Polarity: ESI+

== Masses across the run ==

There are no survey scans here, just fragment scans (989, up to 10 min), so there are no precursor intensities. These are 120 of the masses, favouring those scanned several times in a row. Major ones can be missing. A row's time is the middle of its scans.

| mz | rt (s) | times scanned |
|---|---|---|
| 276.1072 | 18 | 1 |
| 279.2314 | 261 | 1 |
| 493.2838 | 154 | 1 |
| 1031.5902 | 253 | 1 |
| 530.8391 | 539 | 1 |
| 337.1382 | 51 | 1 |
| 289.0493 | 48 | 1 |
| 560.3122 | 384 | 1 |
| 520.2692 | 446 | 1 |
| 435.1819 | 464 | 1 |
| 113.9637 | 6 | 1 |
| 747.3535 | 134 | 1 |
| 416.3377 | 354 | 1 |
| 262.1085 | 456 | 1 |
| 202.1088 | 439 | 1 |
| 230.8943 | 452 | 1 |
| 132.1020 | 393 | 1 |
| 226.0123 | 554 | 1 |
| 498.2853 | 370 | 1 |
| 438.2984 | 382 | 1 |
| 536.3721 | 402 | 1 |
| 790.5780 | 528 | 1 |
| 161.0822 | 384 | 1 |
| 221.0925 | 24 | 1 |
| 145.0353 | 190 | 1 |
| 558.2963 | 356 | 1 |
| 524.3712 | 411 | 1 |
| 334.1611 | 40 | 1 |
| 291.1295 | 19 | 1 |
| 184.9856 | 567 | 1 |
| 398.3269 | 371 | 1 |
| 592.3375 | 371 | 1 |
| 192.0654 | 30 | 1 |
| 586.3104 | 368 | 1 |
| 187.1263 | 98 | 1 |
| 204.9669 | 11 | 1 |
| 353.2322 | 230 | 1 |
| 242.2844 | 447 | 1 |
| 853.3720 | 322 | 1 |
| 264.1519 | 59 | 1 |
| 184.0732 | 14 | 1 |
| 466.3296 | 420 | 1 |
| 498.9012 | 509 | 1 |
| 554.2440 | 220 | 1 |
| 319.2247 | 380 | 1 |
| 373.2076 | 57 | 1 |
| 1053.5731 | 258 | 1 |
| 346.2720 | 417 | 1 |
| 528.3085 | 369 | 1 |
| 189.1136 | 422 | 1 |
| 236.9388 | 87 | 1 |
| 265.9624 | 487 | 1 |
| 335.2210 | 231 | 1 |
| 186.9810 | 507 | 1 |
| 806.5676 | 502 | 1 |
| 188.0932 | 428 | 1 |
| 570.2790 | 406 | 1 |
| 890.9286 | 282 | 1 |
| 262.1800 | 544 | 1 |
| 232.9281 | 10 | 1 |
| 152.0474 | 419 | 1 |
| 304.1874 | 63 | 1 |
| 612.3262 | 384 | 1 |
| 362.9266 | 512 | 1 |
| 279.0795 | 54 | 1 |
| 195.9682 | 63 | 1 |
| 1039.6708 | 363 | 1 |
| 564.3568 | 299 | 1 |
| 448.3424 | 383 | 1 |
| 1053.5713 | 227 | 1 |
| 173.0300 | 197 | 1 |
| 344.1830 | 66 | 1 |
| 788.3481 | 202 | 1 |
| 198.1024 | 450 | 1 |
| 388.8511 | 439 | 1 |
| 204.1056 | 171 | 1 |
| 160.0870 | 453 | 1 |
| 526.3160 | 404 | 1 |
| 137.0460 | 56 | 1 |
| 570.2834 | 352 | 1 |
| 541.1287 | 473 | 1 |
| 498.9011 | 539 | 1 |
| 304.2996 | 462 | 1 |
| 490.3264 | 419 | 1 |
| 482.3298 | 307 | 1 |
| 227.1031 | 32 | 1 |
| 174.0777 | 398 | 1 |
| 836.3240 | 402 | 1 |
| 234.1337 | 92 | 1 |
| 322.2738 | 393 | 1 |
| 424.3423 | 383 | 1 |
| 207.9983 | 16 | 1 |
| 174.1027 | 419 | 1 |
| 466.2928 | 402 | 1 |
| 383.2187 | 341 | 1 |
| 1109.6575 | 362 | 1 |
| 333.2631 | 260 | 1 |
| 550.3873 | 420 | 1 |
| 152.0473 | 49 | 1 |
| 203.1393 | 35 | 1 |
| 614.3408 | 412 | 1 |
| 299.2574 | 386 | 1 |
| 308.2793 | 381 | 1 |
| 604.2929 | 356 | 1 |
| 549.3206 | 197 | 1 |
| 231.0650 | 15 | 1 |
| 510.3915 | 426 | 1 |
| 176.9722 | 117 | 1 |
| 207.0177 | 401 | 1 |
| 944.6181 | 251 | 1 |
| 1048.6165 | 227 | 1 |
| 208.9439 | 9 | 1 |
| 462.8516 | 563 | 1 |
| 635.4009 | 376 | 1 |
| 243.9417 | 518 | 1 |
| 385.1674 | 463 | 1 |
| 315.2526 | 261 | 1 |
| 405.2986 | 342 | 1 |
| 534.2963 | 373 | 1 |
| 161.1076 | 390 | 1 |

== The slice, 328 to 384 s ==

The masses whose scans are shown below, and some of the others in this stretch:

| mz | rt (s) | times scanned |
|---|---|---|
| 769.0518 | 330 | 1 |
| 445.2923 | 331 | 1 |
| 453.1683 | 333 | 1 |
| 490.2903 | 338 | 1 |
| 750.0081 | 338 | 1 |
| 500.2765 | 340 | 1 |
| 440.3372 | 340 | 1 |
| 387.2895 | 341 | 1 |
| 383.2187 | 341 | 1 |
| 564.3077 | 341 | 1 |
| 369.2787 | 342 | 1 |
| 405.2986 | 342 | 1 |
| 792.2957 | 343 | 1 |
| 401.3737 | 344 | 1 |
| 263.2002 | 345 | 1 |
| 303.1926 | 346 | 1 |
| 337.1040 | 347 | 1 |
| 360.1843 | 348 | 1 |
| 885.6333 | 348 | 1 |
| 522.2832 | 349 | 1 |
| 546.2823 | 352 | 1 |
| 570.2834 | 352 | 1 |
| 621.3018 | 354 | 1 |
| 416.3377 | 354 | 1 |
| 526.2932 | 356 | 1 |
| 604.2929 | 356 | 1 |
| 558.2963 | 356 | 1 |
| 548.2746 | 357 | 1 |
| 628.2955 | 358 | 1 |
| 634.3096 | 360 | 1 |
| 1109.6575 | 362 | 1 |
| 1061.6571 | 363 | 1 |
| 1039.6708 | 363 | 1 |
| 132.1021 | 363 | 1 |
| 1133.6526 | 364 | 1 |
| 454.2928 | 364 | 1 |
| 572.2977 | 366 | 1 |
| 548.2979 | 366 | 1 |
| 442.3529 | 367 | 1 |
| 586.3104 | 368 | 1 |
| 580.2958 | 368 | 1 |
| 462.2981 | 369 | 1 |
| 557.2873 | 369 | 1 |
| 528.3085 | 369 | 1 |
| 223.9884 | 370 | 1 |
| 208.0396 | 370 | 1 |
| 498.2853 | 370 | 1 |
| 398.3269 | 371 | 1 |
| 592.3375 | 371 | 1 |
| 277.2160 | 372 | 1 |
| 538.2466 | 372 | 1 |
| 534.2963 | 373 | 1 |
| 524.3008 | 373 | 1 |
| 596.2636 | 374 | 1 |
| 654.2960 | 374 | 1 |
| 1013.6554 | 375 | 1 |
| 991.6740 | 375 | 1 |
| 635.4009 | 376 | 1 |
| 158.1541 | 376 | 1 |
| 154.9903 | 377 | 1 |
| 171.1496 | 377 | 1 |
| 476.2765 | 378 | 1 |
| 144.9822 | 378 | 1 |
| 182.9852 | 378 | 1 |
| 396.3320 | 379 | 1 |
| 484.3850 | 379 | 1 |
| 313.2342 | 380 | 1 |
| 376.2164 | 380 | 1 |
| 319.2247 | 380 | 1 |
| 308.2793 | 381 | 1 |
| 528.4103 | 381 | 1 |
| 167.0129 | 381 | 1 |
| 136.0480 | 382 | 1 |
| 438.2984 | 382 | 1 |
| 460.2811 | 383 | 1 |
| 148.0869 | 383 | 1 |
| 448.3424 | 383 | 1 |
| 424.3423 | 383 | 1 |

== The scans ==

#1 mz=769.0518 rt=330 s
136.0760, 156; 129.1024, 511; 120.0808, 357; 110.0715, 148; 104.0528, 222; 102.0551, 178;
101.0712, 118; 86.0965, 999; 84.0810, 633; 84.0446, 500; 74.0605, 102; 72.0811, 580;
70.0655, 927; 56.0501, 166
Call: Fragments with one fitting formula: 136.0760 C8H10NO+, 129.1024 C6H13N2O+, 120.0808 C8H10N+, 102.0551 C4H8NO2+, 101.0712 C4H9N2O+, 86.0965 C5H12N+, 84.0810 C5H10N+, 84.0446 C4H6NO+, 74.0605 C3H8NO+, 72.0811 C4H10N+, 70.0655 C4H8N+, 56.0501 C3H6N+.

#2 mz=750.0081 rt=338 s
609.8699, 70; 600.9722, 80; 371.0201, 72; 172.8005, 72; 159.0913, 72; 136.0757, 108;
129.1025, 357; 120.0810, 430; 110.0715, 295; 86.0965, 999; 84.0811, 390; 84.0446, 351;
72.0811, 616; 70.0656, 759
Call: Fragments with one fitting formula: 159.0913 C10H11N2+, 129.1025 C6H13N2O+, 120.0810 C8H10N+, 86.0965 C5H12N+, 84.0811 C5H10N+, 84.0446 C4H6NO+, 72.0811 C4H10N+, 70.0656 C4H8N+.

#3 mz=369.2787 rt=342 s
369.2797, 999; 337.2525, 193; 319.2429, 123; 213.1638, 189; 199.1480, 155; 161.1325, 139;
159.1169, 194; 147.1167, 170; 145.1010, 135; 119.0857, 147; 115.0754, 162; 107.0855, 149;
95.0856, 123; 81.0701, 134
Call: C25H37O2+; most likely C25H40O4 as [M+H-2H2O]+. No structure assigned. Class: Steroids and steroid derivatives.
Peak assignments: 369.2797: precursor; 337.2525: C24H33O+ (loss of CH4O); 319.2429: C24H31+; 213.1638: C16H21+; 199.1480: C15H19+; 161.1325: C12H17+; 159.1169: C12H15+; 147.1167: C11H15+; 145.1010: C11H13+; 119.0857: C9H11+; 115.0754: C6H11O2+; 107.0855: C8H11+; 95.0856: C7H11+; 81.0701: C6H9+

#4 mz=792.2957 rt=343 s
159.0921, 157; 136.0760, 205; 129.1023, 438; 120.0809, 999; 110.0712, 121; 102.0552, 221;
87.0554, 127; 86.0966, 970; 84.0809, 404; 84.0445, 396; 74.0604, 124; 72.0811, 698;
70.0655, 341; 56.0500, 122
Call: Fragments with one fitting formula: 159.0921 C10H11N2+, 136.0760 C8H10NO+, 120.0809 C8H10N+, 110.0712 C5H8N3+, 102.0552 C4H8NO2+, 87.0554 C3H7N2O+, 86.0966 C5H12N+, 84.0809 C5H10N+, 84.0445 C4H6NO+, 74.0604 C3H8NO+, 72.0811 C4H10N+, 70.0655 C4H8N+, 56.0500 C3H6N+.

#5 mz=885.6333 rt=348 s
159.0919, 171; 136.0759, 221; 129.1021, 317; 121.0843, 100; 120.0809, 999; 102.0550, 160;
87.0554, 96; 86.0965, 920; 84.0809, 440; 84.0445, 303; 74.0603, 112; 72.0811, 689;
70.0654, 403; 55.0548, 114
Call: Fragments with one fitting formula: 159.0919 C10H11N2+, 136.0759 C8H10NO+, 120.0809 C8H10N+, 102.0550 C4H8NO2+, 87.0554 C3H7N2O+, 86.0965 C5H12N+, 84.0809 C5H10N+, 84.0445 C4H6NO+, 74.0603 C3H8NO+, 72.0811 C4H10N+, 70.0654 C4H8N+, 55.0548 C4H7+.

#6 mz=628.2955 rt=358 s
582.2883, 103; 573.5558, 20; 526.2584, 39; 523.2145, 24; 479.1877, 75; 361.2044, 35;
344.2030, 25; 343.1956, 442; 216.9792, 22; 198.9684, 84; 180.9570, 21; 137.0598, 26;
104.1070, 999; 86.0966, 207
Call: Fragments with one fitting formula: 104.1070 C5H14NO+, 86.0966 C5H12N+.

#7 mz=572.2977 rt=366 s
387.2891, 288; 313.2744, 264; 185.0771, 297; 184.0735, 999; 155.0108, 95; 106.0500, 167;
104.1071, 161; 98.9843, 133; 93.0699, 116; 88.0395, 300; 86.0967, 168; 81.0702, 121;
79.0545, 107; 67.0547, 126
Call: Tentatively the lipid LPS 22:5 (C28H46NO9P, [M+H]+).
Peak assignments: 387.2891: C25H39O3+; 313.2744: C19H37O3+; 184.0735: C5H15NO4P+; 155.0108: C3H8O5P+; 106.0500: C3H8NO3+; 104.1071: C5H14NO+; 98.9843: H4O4P+; 93.0699: C7H9+; 88.0395: C3H6NO2+; 86.0967: C5H12N+; 81.0702: C6H9+; 79.0545: C6H7+; 67.0547: C5H7+

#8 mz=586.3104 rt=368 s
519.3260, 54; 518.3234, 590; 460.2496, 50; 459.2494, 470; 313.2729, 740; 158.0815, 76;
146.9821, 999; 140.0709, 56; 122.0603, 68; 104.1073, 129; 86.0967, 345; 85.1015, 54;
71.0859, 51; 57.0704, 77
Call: Fragments with one fitting formula: 158.0815 C7H12NO3+, 140.0709 C7H10NO2+, 122.0603 C7H8NO+, 104.1073 C5H14NO+, 86.0967 C5H12N+, 85.1015 C6H13+, 71.0859 C5H11+, 57.0704 C4H9+.

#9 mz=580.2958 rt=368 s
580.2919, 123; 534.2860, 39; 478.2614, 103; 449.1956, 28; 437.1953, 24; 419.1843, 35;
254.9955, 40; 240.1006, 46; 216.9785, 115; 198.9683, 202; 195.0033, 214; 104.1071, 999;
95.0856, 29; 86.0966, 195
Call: Fragments with one fitting formula: 104.1071 C5H14NO+, 86.0966 C5H12N+.

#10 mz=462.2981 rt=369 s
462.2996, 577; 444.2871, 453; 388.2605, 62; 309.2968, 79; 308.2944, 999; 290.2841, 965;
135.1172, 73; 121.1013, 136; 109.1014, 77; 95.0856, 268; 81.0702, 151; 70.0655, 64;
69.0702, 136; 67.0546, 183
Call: Likely the lipid LPE O-18:3 (C23H44NO6P, [M+H]+).
Peak assignments: 462.2996: precursor; 444.2871: C23H43NO5P+ (loss of H2O); 388.2605: C20H39NO4P+ (loss of C3H6O2); 308.2944: C20H38NO+; 290.2841: C20H36N+; 135.1172: C10H15+; 121.1013: C9H13+; 109.1014: C8H13+; 95.0856: C7H11+; 81.0702: C6H9+; 70.0655: C4H8N+; 69.0702: C5H9+; 67.0546: C5H7+

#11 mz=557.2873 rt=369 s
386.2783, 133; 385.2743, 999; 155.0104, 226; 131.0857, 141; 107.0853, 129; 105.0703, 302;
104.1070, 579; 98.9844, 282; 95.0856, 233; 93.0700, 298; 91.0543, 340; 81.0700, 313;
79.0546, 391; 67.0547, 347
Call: Tentatively the lipid LPG 22:6 (C28H45O9P, [M+H]+).
Peak assignments: 385.2743: C25H37O3+; 155.0104: C3H8O5P+; 131.0857: C10H11+; 107.0853: C8H11+; 105.0703: C8H9+; 98.9844: H4O4P+; 95.0856: C7H11+; 93.0700: C7H9+; 91.0543: C7H7+; 81.0700: C6H9+; 79.0546: C6H7+; 67.0547: C5H7+

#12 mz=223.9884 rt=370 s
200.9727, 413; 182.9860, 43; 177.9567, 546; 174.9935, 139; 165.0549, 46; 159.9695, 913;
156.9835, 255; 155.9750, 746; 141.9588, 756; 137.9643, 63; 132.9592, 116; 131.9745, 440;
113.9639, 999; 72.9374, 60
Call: Reads as inorganic or metal-containing ion.

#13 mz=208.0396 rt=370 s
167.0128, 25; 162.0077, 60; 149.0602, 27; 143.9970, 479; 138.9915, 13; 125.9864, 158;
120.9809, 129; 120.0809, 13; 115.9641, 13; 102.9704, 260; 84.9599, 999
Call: Probably not a sample metabolite as such: calcium adduct ion, CaC7H10N3O2+.

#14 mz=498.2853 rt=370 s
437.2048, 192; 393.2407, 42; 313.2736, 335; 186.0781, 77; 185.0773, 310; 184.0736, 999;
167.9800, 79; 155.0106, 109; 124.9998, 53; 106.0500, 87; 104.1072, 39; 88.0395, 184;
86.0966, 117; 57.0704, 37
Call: Tentatively the lipid LPS 16:0 (C22H44NO9P, [M+H]+).
Peak assignments: 393.2407: C19H38O6P+; 313.2736: C19H37O3+; 184.0736: C5H15NO4P+; 155.0106: C3H8O5P+; 124.9998: C2H6O4P+; 106.0500: C3H8NO3+; 88.0395: C3H6NO2+; 86.0966: C5H12N+

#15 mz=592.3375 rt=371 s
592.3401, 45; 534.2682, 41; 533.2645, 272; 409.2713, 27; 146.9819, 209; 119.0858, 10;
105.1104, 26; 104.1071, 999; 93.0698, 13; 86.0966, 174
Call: Tentatively the lipid LPC 22:5 (C30H52NO7P, [M+Na]+).
Peak assignments: 592.3401: precursor; 533.2645: C27H43NaO7P+ (loss of C3H9N); 146.9819: C2H5NaO4P+; 104.1071: C5H14NO+; 86.0966: C5H12N+

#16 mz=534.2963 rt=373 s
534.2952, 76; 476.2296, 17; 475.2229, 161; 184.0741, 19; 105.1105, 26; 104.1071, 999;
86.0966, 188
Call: Likely the lipid LPC 16:0 (C24H50NO7P, [M+K]+).
Peak assignments: 534.2952: precursor; 475.2229: C21H41KO7P+ (loss of C3H9N); 104.1071: C5H14NO+; 86.0966: C5H12N+

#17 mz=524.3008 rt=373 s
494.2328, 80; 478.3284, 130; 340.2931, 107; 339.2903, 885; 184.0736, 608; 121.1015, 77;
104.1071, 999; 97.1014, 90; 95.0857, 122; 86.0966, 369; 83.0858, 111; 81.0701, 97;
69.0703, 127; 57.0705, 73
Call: C24H47NO9P+; most likely C24H46NO9P as [M+H]+. No structure assigned. This scan alone may not settle the call.
Peak assignments: 339.2903: C21H39O3+; 184.0736: C5H15NO4P+; 121.1015: C9H13+; 104.1071: C5H14NO+; 97.1014: C7H13+; 95.0857: C7H11+; 86.0966: C5H12N+; 83.0858: C6H11+; 81.0701: C6H9+; 69.0703: C5H9+; 57.0705: C4H9+

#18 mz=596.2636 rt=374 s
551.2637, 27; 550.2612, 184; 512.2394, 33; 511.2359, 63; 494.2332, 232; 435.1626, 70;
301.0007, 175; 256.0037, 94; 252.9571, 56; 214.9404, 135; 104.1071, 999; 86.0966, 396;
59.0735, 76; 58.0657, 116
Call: Fragments with one fitting formula: 104.1071 C5H14NO+, 86.0966 C5H12N+, 58.0657 C3H8N+.

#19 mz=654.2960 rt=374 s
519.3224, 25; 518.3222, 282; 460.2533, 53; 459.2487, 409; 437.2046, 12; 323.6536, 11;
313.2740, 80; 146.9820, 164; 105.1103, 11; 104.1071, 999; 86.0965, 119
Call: Fragments with one fitting formula: 104.1071 C5H14NO+, 86.0965 C5H12N+.

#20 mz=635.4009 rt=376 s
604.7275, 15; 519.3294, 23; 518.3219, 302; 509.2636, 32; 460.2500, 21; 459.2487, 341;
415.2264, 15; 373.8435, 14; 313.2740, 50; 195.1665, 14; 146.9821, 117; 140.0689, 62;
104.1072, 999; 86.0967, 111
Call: Fragments with one fitting formula: 104.1072 C5H14NO+, 86.0967 C5H12N+.

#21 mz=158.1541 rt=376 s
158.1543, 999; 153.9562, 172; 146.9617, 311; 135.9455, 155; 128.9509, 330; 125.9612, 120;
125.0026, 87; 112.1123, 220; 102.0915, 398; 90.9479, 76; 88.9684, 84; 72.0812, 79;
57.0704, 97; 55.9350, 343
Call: C9H20NO+; most likely C9H19NO as [M+H]+. No structure assigned.

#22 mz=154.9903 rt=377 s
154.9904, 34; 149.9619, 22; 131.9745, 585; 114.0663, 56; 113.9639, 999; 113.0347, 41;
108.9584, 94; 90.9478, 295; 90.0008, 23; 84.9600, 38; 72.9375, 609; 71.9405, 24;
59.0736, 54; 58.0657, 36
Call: Reads as inorganic or metal-containing ion.

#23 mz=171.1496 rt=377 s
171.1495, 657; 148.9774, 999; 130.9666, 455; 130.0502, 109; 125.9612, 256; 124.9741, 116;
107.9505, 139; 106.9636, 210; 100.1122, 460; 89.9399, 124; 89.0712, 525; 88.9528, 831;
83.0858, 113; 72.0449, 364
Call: C9H19N2O+; most likely C9H18N2O as [M+H]+. No structure assigned. Much of the strong signal is not assigned to this ion.

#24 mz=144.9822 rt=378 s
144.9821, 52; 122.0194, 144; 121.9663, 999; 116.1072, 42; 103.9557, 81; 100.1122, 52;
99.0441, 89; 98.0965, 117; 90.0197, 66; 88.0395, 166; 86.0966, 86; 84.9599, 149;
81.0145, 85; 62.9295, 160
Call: Reads as inorganic or metal-containing ion.

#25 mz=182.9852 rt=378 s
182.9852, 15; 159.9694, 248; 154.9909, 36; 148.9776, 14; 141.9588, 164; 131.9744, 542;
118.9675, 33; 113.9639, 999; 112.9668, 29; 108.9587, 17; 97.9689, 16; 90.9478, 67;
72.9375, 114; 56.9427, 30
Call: Reads as inorganic or metal-containing ion.

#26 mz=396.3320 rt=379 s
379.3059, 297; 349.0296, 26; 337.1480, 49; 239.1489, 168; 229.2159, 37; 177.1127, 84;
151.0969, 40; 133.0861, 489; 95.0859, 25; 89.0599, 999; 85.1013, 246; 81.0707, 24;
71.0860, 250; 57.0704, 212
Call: Tentatively 2-[2-[2-[2-(2-decoxyethoxy)ethoxy]ethoxy]ethoxy]ethanol, CCCCCCCCCCOCCOCCOCCOCCOCCO or a related isomer (C20H42O6, [M+NH4]+).
Peak assignments: 379.3059: C20H43O6+ (loss of NH3); 239.1489: C10H23O6+; 177.1127: C8H17O4+; 133.0861: C6H13O3+; 89.0599: C4H9O2+; 85.1013: C6H13+; 71.0860: C5H11+; 57.0704: C4H9+

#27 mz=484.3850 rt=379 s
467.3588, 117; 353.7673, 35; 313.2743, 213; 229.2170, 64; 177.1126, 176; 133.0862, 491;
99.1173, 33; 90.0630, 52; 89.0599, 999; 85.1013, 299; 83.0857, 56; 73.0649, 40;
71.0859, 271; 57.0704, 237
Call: Tentatively CCCCCCCCCCOCCOCCOCCOCCOCCOCCOCCO or a related isomer (C24H50O8, [M+NH4]+).
Peak assignments: 467.3588: C24H51O8+ (loss of NH3); 229.2170: C14H29O2+; 177.1126: C8H17O4+; 133.0862: C6H13O3+; 89.0599: C4H9O2+; 85.1013: C6H13+; 83.0857: C6H11+; 73.0649: C4H9O+; 71.0859: C5H11+; 57.0704: C4H9+

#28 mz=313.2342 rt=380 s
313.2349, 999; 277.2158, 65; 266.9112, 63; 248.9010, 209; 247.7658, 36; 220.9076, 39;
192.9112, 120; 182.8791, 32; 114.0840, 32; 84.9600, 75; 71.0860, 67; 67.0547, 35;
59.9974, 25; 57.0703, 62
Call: The ion is C16H34NaO4+. Another ion of the same compound would help confirm this.

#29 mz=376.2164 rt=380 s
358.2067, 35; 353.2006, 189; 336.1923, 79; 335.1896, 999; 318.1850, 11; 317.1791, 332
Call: Formula candidates: C18H34NO5S+ 0.15.

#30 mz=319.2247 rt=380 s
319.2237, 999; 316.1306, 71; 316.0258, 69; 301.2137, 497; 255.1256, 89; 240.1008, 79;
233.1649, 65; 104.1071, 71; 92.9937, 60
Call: Best ion formula, uncertain: C18H32NaO3+.

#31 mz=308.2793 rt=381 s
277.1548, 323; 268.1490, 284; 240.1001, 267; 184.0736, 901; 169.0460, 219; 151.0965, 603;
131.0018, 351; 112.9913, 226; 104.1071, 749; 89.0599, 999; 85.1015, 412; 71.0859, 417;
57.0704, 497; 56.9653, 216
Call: Fragments with one fitting formula: 104.1071 C5H14NO+, 89.0599 C4H9O2+, 85.1015 C6H13+, 71.0859 C5H11+, 57.0704 C4H9+.

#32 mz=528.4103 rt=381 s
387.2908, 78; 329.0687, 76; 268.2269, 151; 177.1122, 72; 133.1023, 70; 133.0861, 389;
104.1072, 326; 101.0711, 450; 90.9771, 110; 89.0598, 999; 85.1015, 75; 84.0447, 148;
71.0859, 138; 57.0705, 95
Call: The ion is C26H58NO9+. This scan alone may not settle the call.
Peak assignments: 268.2269: C16H30NO2+; 177.1122: C8H17O4+; 133.0861: C6H13O3+; 89.0598: C4H9O2+; 85.1015: C6H13+; 71.0859: C5H11+; 57.0705: C4H9+

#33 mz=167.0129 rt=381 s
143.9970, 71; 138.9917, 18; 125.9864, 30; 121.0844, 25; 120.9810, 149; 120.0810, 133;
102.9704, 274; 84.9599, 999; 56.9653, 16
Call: Probably not a sample metabolite as such: calcium adduct ion, CaC5H7N2O2+.

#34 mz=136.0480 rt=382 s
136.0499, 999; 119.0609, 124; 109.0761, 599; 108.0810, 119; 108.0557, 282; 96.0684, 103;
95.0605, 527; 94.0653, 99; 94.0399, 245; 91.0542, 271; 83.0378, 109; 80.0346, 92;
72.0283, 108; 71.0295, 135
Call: Best ion formula, uncertain: C4H7N3NaO+. Another ion of the same compound would help confirm this.

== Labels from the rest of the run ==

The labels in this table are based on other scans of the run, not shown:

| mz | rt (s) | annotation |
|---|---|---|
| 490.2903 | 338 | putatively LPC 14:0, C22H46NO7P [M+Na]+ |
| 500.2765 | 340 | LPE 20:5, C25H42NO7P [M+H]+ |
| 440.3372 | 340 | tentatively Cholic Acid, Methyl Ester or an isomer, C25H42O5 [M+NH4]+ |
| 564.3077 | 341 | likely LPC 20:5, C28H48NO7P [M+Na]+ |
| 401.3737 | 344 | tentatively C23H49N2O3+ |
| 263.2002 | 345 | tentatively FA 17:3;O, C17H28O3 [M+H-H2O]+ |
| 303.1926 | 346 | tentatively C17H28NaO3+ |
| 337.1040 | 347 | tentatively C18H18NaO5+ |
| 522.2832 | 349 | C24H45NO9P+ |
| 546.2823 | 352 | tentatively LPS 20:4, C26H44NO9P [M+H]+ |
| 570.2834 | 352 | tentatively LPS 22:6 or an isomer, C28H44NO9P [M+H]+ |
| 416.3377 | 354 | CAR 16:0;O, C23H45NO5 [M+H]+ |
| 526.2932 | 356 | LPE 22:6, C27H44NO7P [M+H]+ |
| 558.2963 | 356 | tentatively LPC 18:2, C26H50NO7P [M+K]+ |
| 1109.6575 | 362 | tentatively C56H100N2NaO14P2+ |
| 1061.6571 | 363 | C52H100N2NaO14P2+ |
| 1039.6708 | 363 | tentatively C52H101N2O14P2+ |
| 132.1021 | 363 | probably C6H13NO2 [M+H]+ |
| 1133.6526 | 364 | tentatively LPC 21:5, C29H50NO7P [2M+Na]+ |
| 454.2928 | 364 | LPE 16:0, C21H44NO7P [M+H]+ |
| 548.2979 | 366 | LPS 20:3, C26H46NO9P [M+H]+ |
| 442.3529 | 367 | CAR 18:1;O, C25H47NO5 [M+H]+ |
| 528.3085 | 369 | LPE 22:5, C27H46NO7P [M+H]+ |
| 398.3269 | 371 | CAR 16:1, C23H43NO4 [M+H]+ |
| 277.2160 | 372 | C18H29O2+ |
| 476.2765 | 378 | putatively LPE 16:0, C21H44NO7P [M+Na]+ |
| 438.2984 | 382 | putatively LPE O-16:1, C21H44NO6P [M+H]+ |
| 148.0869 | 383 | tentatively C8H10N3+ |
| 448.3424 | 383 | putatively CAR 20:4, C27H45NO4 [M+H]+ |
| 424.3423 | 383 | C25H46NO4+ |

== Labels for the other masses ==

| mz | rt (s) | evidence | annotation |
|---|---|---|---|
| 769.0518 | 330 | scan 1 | not assigned |
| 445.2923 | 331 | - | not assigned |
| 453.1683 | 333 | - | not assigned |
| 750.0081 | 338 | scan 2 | not assigned |
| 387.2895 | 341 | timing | probably [M+H-2H2O]+ of the molecule that gives 440.3372 (tentatively Cholic Acid, Methyl Ester or an isomer) |
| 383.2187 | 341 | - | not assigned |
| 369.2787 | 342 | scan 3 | probably C25H40O4 [M+H-2H2O]+ |
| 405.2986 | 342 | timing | probably [M+H-H2O]+ of the molecule that gives 440.3372 (tentatively Cholic Acid, Methyl Ester or an isomer) |
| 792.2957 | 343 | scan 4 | not assigned |
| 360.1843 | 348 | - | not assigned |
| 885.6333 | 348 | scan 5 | not assigned |
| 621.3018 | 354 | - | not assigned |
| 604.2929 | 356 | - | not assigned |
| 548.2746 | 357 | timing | probably [M+Na]+ of the molecule that gives 526.2932 (LPE 22:6) |
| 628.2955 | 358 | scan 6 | not assigned |
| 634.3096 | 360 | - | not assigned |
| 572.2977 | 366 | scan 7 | tentatively LPS 22:5, C28H46NO9P [M+H]+ |
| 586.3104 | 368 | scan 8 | not assigned |
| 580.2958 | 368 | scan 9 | not assigned |
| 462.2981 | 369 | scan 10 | likely LPE O-18:3, C23H44NO6P [M+H]+ |
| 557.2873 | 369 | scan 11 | tentatively LPG 22:6, C28H45O9P [M+H]+ |
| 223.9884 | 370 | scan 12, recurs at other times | probably an inorganic or metal-containing ion (perhaps background, or a peak's tail) |
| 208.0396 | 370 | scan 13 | probably a calcium adduct ion |
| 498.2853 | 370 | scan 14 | tentatively LPS 16:0, C22H44NO9P [M+H]+ |
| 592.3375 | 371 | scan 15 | tentatively LPC 22:5, C30H52NO7P [M+Na]+ |
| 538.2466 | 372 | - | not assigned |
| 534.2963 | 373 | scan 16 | likely LPC 16:0, C24H50NO7P [M+K]+ |
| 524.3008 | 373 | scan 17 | probably C24H46NO9P [M+H]+ |
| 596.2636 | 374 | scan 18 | not assigned |
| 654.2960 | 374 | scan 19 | not assigned |
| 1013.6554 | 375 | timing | probably [2M+Na]+ of the molecule that gives 534.2963 (likely LPC 16:0) |
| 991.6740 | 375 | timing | probably [2M+H]+ of the molecule that gives 534.2963 (likely LPC 16:0) |
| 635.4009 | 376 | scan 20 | not assigned |
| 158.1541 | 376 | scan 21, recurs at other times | probably C9H19NO [M+H]+ (perhaps background, or a peak's tail) |
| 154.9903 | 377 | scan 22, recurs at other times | probably an inorganic or metal-containing ion (perhaps background, or a peak's tail) |
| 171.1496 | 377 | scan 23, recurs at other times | probably C9H18N2O [M+H]+ (the spectrum may be mixed) (perhaps background, or a peak's tail) |
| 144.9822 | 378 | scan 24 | probably an inorganic or metal-containing ion |
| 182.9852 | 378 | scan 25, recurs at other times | probably an inorganic or metal-containing ion (perhaps background, or a peak's tail) |
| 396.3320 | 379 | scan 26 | tentatively 2-[2-[2-[2-(2-decoxyethoxy)ethoxy]ethoxy]ethoxy]ethanol or an isomer, C20H42O6 [M+NH4]+, usually a lab contaminant |
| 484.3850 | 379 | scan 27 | tentatively CCCCCCCCCCOCCOCCOCCOCCOCCOCCOCCO or an isomer, C24H50O8 [M+NH4]+, usually a lab contaminant |
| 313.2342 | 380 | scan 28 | probably C16H34NaO4+ |
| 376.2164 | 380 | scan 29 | not assigned |
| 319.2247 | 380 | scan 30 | tentatively C18H32NaO3+ |
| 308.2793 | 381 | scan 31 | not assigned |
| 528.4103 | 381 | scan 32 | probably C26H58NO9+ |
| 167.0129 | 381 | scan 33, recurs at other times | probably a calcium adduct ion (perhaps background, or a peak's tail) |
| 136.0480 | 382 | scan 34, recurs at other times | tentatively C4H7N3NaO+ (perhaps background, or a peak's tail) |
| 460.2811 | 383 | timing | probably [M+Na]+ of the molecule that gives 438.2984 (putatively LPE O-16:1) |

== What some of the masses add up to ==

- At 340 s, 3 masses probably come from one molecule, tentatively Cholic Acid, Methyl Ester or an isomer (C25H42O5): 440.3372 [M+NH4]+, 405.2986 [M+H-H2O]+ and 387.2895 [M+H-2H2O]+.
- At 356 s, 2 masses probably come from one molecule, LPE 22:6 (C27H44NO7P): 526.2932 [M+H]+ and 548.2746 [M+Na]+.
- At 373 s, 3 masses probably come from one molecule, likely LPC 16:0 (C24H50NO7P): 534.2963 [M+K]+, 991.6740 [2M+H]+ and 1013.6554 [2M+Na]+.
- At 382 s, 2 masses probably come from one molecule, putatively LPE O-16:1 (C21H44NO6P): 438.2984 [M+H]+ and 460.2811 [M+Na]+.